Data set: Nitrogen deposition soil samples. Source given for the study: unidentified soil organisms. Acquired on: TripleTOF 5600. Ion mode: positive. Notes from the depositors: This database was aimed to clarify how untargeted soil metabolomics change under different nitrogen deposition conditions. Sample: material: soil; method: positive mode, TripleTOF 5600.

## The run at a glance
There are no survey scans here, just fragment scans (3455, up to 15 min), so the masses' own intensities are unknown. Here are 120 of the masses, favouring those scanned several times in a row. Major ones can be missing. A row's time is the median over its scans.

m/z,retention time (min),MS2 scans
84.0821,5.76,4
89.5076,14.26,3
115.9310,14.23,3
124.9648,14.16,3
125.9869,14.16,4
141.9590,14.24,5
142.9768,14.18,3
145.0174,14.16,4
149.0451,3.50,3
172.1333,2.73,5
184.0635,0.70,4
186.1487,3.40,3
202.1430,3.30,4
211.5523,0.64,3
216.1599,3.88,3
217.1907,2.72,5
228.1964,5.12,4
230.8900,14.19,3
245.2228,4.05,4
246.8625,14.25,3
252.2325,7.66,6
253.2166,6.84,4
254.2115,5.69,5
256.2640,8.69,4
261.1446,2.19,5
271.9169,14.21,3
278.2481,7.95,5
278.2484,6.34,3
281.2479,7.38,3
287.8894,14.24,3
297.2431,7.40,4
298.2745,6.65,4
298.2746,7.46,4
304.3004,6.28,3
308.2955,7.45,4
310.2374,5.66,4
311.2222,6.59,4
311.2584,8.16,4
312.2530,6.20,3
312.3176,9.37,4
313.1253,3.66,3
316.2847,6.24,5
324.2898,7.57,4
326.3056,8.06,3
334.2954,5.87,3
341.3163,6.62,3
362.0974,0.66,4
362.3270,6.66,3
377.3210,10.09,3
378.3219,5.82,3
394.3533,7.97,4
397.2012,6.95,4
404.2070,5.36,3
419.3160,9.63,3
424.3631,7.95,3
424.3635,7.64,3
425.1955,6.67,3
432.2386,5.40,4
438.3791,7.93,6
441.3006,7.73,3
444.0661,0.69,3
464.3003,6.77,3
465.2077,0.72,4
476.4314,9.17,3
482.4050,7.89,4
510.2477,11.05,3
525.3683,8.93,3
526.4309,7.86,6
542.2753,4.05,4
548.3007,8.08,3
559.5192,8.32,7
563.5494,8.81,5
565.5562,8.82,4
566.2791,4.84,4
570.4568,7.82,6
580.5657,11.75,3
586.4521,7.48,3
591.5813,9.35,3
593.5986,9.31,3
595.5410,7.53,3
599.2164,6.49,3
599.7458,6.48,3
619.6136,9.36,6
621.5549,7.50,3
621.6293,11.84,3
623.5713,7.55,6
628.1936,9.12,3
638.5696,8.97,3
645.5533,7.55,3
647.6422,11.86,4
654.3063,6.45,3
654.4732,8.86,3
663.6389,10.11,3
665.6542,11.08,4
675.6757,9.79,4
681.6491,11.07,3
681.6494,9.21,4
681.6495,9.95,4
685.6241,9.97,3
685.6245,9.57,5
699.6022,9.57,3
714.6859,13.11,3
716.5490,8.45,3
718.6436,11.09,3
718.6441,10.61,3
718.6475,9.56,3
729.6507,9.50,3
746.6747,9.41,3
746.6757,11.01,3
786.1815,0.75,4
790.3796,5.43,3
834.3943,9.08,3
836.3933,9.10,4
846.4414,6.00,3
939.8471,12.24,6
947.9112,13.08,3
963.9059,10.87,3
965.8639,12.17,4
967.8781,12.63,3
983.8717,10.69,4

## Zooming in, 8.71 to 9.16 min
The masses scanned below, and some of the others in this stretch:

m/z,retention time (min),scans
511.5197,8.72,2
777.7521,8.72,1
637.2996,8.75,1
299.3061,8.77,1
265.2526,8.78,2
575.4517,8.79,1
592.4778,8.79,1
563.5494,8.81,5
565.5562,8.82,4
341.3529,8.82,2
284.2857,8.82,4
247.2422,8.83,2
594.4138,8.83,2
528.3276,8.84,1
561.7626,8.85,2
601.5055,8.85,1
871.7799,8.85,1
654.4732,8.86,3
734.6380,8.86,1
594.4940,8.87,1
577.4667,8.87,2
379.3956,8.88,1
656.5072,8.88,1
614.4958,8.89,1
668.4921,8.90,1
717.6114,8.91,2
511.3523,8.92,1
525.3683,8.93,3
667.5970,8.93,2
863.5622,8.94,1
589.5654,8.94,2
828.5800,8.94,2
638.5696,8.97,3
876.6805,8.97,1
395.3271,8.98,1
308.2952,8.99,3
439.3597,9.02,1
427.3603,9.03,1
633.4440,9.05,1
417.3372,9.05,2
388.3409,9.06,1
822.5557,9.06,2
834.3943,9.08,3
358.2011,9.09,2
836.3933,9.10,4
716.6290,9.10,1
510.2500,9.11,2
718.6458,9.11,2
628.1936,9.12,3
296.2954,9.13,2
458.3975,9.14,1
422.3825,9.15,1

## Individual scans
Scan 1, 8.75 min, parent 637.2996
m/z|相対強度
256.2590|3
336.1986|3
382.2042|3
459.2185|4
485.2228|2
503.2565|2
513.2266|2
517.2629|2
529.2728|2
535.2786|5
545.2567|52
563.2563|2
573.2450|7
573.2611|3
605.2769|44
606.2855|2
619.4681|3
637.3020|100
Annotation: C37H41N4O6+; most likely C37H40N4O6 as [M+H]+. No structure assigned. Likely class: Tetrapyrroles and derivatives.
Annotated peaks:
336.1986 C22H26NO2+
382.2042 C23H28NO4+
545.2567 C34H33N4O3+ (loss of C3H8O3)
605.2769 C36H37N4O5+ (loss of CH4O)
637.3020 precursor
Structure candidates for C37H40N4O6 [M+H]+, most likely first:
C=Cc1c(C)c2cc3nc(c(CC(=O)OC)c4nc(cc5[nH]c(cc1[nH]2)c(C)c5CC)C(C)=C4C(=O)OC)C(=CCC(=O)OC)C3C, p=26%
C=Cc1c(C)c2cc3nc(c(CCC(=O)OC)c4nc(cc5[nH]c(cc1[nH]2)c(C)c5CC)C(C)=C4C(=O)OC)C(CCC(=O)O)=C3C, p=3%
not listed, p=71%

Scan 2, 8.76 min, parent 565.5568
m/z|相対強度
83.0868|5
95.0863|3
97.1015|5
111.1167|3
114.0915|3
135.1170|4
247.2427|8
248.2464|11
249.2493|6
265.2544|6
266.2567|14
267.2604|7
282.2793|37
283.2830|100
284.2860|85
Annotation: Ion formula probably C36H71N2O2+. The selected precursor is its M+2 isotope peak.

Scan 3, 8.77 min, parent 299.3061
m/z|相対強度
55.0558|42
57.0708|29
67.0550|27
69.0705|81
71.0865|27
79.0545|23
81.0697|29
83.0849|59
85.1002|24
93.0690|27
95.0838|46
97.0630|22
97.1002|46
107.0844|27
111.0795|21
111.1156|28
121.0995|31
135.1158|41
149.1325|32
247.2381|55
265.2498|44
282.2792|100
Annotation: C18H39N2O+; most likely C18H38N2O as [M+H]+. No structure assigned. Likely class: Fatty Acyls.
Annotated peaks:
55.0558 C4H7+
57.0708 C4H9+
67.0550 C5H7+
69.0705 C5H9+
71.0865 C5H11+
79.0545 C6H7+
81.0697 C6H9+
83.0849 C6H11+
85.1002 C6H13+
93.0690 C7H9+
97.1002 C7H13+
107.0844 C8H11+
111.0795 C7H11O+
111.1156 C8H15+ (loss of C10H24N2O)
135.1158 C10H15+
149.1325 C11H17+
282.2792 C18H36NO+ (loss of NH3)

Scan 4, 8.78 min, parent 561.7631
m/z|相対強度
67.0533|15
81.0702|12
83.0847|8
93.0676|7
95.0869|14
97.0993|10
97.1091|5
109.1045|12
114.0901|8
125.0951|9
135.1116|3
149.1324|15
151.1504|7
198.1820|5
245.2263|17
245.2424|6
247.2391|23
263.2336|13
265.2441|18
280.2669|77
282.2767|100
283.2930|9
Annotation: Low-mass fragments fit 95.0869 C7H11+, 83.0847 C6H11+, 81.0702 C6H9+.

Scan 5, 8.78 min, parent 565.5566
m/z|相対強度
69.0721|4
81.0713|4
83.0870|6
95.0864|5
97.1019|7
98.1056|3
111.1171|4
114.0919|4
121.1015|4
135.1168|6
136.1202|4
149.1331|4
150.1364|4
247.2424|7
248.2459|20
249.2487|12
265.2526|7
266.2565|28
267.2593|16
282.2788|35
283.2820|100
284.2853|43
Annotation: Ion formula probably C36H71N2O2+. The selected precursor is its M+2 isotope peak.

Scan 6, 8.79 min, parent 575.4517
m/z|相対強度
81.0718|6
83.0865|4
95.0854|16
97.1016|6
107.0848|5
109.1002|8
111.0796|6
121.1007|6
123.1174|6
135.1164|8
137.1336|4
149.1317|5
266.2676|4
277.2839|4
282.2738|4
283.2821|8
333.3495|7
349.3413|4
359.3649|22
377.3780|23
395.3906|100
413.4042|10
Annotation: C32H63O8+; most likely C32H62O8 as [M+H]+. No structure assigned. Likely class: Fatty Acyls.
Annotated peaks:
83.0865 C6H11+
95.0854 C7H11+
97.1016 C7H13+
107.0848 C8H11+
109.1002 C8H13+
111.0796 C7H11O+
121.1007 C9H13+
123.1174 C9H15+
135.1164 C10H15+
149.1317 C11H17+
333.3495 C24H45+
377.3780 C26H49O+ (loss of C6H14O7)
395.3906 C26H51O2+ (loss of C6H12O6)
Structure candidates for C32H62O8 [M+H]+, most likely first:
1-(O-Glucopyranosyl)-3-keto-25R-hexacosanol, CC(O)CCCCCCCCCCCCCCCCCCCCCC(=O)CCOC1OC(CO)C(O)C(O)C1O, p=32%
not listed, p=68%

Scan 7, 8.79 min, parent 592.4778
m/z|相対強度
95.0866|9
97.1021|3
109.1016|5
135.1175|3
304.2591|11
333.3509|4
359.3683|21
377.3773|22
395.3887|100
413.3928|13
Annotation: Appears at about the same time as scan 6, and the two masses fit one molecule, C32H62O8, as [M+H]+ there and [M+NH4]+ here. That would make the ion C32H66NO8+.
Annotated peaks:
95.0866 C7H11+
109.1016 C8H13+
395.3887 C26H51O2+ (loss of C6H15NO6)
Structure candidates for C32H62O8 [M+NH4]+, most likely first:
1-(O-Glucopyranosyl)-3-keto-25R-hexacosanol, CC(O)CCCCCCCCCCCCCCCCCCCCCC(=O)CCOC1OC(CO)C(O)C(O)C1O, p=20%
not listed, p=80%

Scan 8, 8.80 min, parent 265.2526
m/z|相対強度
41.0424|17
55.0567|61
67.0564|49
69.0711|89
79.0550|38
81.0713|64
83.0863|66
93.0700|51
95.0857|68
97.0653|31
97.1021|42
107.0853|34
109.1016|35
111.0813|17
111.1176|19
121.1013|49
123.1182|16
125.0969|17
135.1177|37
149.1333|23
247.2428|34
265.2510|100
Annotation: Ion formula C18H33O+; adduct and structure open. Likely class: Fatty Acyls.
Annotated peaks:
69.0711 C5H9+ (loss of C13H24O)
79.0550 C6H7+ (loss of C12H26O)
81.0713 C6H9+ (loss of C12H24O)
83.0863 C6H11+ (loss of C12H22O)
93.0700 C7H9+ (loss of C11H24O)
95.0857 C7H11+ (loss of C11H22O)
97.0653 C6H9O+ (loss of C12H24)
97.1021 C7H13+ (loss of C11H20O)
107.0853 C8H11+ (loss of C10H22O)
109.1016 C8H13+ (loss of C10H20O)
111.0813 C7H11O+ (loss of C11H22)
111.1176 C8H15+ (loss of C10H18O)
121.1013 C9H13+ (loss of C9H20O)
123.1182 C9H15+ (loss of C9H18O)
125.0969 C8H13O+ (loss of C10H20)
135.1177 C10H15+ (loss of C8H18O)
149.1333 C11H17+ (loss of C7H16O)
247.2428 C18H31+ (loss of H2O)
265.2510 precursor

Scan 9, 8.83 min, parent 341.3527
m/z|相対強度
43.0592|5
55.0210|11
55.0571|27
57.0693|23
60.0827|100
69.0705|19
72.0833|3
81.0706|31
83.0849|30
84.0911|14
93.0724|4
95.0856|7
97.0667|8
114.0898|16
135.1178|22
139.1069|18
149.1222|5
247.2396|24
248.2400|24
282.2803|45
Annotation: Ion formula probably C21H45N2O+. Some main peaks are unassigned, so the spectrum may be mixed.

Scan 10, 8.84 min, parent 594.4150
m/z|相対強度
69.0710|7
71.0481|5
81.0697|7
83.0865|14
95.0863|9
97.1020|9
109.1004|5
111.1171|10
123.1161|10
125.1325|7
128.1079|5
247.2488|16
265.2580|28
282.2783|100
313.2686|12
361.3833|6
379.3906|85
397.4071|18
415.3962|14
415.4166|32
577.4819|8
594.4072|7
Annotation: Ion formula probably C30H61NO8P+. Likely class: Glycerophospholipids. This scan alone may not settle the call.
Annotated peaks:
69.0710 C5H9+
71.0481 C4H7O+
81.0697 C6H9+
83.0865 C6H11+
95.0863 C7H11+
97.1020 C7H13+
109.1004 C8H13+
111.1171 C8H15+
123.1161 C9H15+
125.1325 C9H17+
128.1079 C7H14NO+
282.2783 C18H36NO+
361.3833 C26H49+
397.4071 C26H53O2+ (loss of C4H8NO6P)
415.3962 C29H51O+
415.4166 C26H55O3+ (loss of C4H6NO5P)
594.4072 precursor
Structure candidates for C30H60NO8P [M+H]+, most likely first:
CCCCCCCCCCCCCCCC(=O)NCCOP(=O)(O)OCC(O)COC(=O)CCCCCCCC, p=22%
not listed, p=78%

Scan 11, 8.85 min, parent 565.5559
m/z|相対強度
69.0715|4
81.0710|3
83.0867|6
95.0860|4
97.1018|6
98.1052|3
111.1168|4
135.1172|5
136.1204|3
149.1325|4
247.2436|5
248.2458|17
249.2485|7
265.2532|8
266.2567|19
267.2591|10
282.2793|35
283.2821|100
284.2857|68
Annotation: Ion formula probably C36H71N2O2+. The selected precursor is its M+2 isotope peak.

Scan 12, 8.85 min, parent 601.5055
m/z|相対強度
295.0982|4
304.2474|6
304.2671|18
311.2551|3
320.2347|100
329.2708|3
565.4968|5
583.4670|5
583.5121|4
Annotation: Ion formula C36H70KN2O2+; adduct and structure open. This ion alone may not settle the call.
Annotated peaks:
320.2347 C18H35KNO+

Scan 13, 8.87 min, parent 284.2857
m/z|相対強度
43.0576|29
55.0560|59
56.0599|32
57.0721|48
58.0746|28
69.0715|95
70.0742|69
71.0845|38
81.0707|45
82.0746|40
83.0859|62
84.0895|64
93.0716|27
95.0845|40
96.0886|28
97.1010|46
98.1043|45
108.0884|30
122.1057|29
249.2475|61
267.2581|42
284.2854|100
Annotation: Precursor loses NH3 to 267.2581, H2O + NH3 to 249.2475. Low-mass fragments fit 83.0859 C6H11+, 81.0707 C6H9+, 71.0845 C5H11+.

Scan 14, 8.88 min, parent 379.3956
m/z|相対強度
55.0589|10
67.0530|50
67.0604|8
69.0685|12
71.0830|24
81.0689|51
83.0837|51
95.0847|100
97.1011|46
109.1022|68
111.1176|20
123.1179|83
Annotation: Ion formula C26H51O+; adduct and structure open.
Annotated peaks:
67.0530 C5H7+
81.0689 C6H9+
95.0847 C7H11+
97.1011 C7H13+
109.1022 C8H13+
111.1176 C8H15+
123.1179 C9H15+
Structure candidates for C26H50O [M+H]+, most likely first:
hexacos-3-en-2-one, CCCCCCCCCCCCCCCCCCCCCCC=CC(C)=O, p=42%
not listed, p=58%

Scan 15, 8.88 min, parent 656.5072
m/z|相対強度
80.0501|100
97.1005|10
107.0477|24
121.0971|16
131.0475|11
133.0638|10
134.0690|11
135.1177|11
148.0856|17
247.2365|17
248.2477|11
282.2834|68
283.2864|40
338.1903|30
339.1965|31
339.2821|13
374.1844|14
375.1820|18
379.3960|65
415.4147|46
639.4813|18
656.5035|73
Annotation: Precursor loses NH3 to 639.4813. Low-mass fragments fit 135.1177 C10H15+, 97.1005 C7H13+, 80.0501 C5H6N+.

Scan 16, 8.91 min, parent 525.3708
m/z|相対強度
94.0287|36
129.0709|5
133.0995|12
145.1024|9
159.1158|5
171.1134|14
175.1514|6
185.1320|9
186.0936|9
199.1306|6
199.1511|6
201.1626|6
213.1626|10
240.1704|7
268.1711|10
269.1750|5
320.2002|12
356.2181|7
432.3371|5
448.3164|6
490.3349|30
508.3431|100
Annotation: Precursor loses NH3 to 508.3431, H2O + NH3 to 490.3349. Low-mass fragments fit 145.1024 C11H13+.

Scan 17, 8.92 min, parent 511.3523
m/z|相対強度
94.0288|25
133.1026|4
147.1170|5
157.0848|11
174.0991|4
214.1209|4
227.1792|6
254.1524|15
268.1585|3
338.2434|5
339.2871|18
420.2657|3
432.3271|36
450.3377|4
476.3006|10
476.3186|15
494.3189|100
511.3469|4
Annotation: Precursor loses H2O + NH3 to 476.3186. Ranked ion formulas (unconfirmed): C31H47N2O4+, score 0.19.

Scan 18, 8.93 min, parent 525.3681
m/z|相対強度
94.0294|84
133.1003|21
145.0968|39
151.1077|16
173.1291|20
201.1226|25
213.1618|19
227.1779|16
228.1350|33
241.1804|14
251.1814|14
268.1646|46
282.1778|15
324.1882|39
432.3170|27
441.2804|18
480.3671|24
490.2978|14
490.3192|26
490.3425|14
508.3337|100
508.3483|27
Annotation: Ion formula probably C32H49N2O4+.

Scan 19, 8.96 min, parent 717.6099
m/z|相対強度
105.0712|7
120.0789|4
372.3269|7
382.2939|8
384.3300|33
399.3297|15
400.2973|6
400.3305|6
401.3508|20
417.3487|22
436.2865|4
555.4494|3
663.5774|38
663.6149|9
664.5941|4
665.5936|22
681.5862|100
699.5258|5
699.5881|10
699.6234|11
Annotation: Ion formula probably C44H81N2O5+.

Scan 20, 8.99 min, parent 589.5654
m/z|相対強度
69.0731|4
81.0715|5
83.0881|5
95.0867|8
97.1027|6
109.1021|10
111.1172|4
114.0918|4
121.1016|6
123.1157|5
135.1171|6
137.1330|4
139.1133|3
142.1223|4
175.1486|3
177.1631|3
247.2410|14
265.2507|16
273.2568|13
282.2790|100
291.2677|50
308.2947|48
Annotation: Ion formula probably C38H73N2O2+.
Annotated peaks:
81.0715 C6H9+
95.0867 C7H11+
97.1027 C7H13+
109.1021 C8H13+
121.1016 C9H13+
123.1157 C9H15+
135.1171 C10H15+
247.2410 C18H31+
273.2568 C20H33+
282.2790 C18H36NO+
291.2677 C20H35O+
308.2947 C20H38NO+

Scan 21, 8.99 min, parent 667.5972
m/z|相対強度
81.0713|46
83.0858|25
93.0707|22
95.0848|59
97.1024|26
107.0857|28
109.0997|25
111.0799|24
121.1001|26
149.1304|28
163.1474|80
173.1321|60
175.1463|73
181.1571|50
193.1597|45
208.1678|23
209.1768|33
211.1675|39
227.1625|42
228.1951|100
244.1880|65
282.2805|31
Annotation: Low-mass fragments fit 107.0857 C8H11+, 97.1024 C7H13+, 93.0707 C7H9+, 83.0858 C6H11+, 81.0713 C6H9+.

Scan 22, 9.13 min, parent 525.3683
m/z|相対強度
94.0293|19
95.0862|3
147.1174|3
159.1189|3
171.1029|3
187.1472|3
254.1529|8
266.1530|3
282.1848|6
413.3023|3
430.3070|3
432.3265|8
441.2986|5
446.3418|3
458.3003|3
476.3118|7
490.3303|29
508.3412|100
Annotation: Precursor loses NH3 to 508.3412, H2O + NH3 to 490.3303. Ranked ion formulas (unconfirmed): C32H49N2O4+, score 0.75; C27H49N4O6+, score 0.16. Assuming C32H49N2O4+: peaks explained: 508.3412 C32H46NO4+, 490.3303 C32H44NO3+, 441.2986 C28H41O4+, 432.3265 C30H42NO+, 282.1848 C19H24NO+, 254.1529 C17H20NO+, 94.0293 C5H4NO+.

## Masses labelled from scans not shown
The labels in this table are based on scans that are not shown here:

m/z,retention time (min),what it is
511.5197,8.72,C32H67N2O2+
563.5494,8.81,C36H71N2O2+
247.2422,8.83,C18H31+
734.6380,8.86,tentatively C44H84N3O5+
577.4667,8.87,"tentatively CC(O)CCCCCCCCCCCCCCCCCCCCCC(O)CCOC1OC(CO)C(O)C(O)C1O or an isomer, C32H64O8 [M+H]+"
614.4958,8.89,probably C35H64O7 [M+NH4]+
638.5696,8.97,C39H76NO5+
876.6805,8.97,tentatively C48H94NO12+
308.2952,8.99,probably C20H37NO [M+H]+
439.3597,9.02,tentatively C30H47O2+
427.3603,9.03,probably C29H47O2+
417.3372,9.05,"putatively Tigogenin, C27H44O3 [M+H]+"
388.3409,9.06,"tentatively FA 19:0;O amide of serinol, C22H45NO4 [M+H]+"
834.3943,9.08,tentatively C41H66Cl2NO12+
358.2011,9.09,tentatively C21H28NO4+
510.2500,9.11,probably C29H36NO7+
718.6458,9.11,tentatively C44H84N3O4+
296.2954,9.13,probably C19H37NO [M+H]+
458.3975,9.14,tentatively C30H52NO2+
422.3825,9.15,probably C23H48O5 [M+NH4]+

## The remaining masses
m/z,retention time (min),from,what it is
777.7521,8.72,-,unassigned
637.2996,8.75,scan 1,probably C37H40N4O6 [M+H]+
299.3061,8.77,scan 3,probably C18H38N2O [M+H]+
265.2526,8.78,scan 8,C18H33O+
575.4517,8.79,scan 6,probably C32H62O8 [M+H]+
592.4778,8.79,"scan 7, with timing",probably [M+NH4]+ of the molecule that gives 575.4517 (C32H62O8)
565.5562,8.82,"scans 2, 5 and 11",perhaps an isotope peak of C36H71N2O2+
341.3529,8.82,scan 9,tentatively C21H45N2O+ (the spectrum may be mixed)
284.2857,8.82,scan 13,unassigned
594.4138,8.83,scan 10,tentatively C30H61NO8P+
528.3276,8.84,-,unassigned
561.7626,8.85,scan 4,unassigned
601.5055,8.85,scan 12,probably C36H70KN2O2+
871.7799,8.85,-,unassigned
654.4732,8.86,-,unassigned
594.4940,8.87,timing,probably [M+NH4]+ of the molecule that gives 577.4667 (C32H64O8)
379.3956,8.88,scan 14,C26H51O+
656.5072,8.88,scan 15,unassigned
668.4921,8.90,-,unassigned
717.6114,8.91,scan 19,tentatively C44H81N2O5+
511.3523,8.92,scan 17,unassigned
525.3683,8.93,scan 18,tentatively C32H49N2O4+
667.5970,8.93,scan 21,unassigned
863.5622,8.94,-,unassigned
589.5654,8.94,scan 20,tentatively C38H73N2O2+
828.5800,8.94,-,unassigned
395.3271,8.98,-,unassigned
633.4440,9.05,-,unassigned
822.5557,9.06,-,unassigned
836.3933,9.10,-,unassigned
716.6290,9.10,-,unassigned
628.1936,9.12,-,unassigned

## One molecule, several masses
- At 8.79 min, 2 masses probably come from one molecule, C32H62O8: 575.4517 [M+H]+ and 592.4778 [M+NH4]+.
- At 8.87 min, 2 masses probably come from one molecule, tentatively CC(O)CCCCCCCCCCCCCCCCCCCCCC(O)CCOC1OC(CO)C(O)C(O)C1O or an isomer (C32H64O8): 577.4667 [M+H]+ and 594.4940 [M+NH4]+.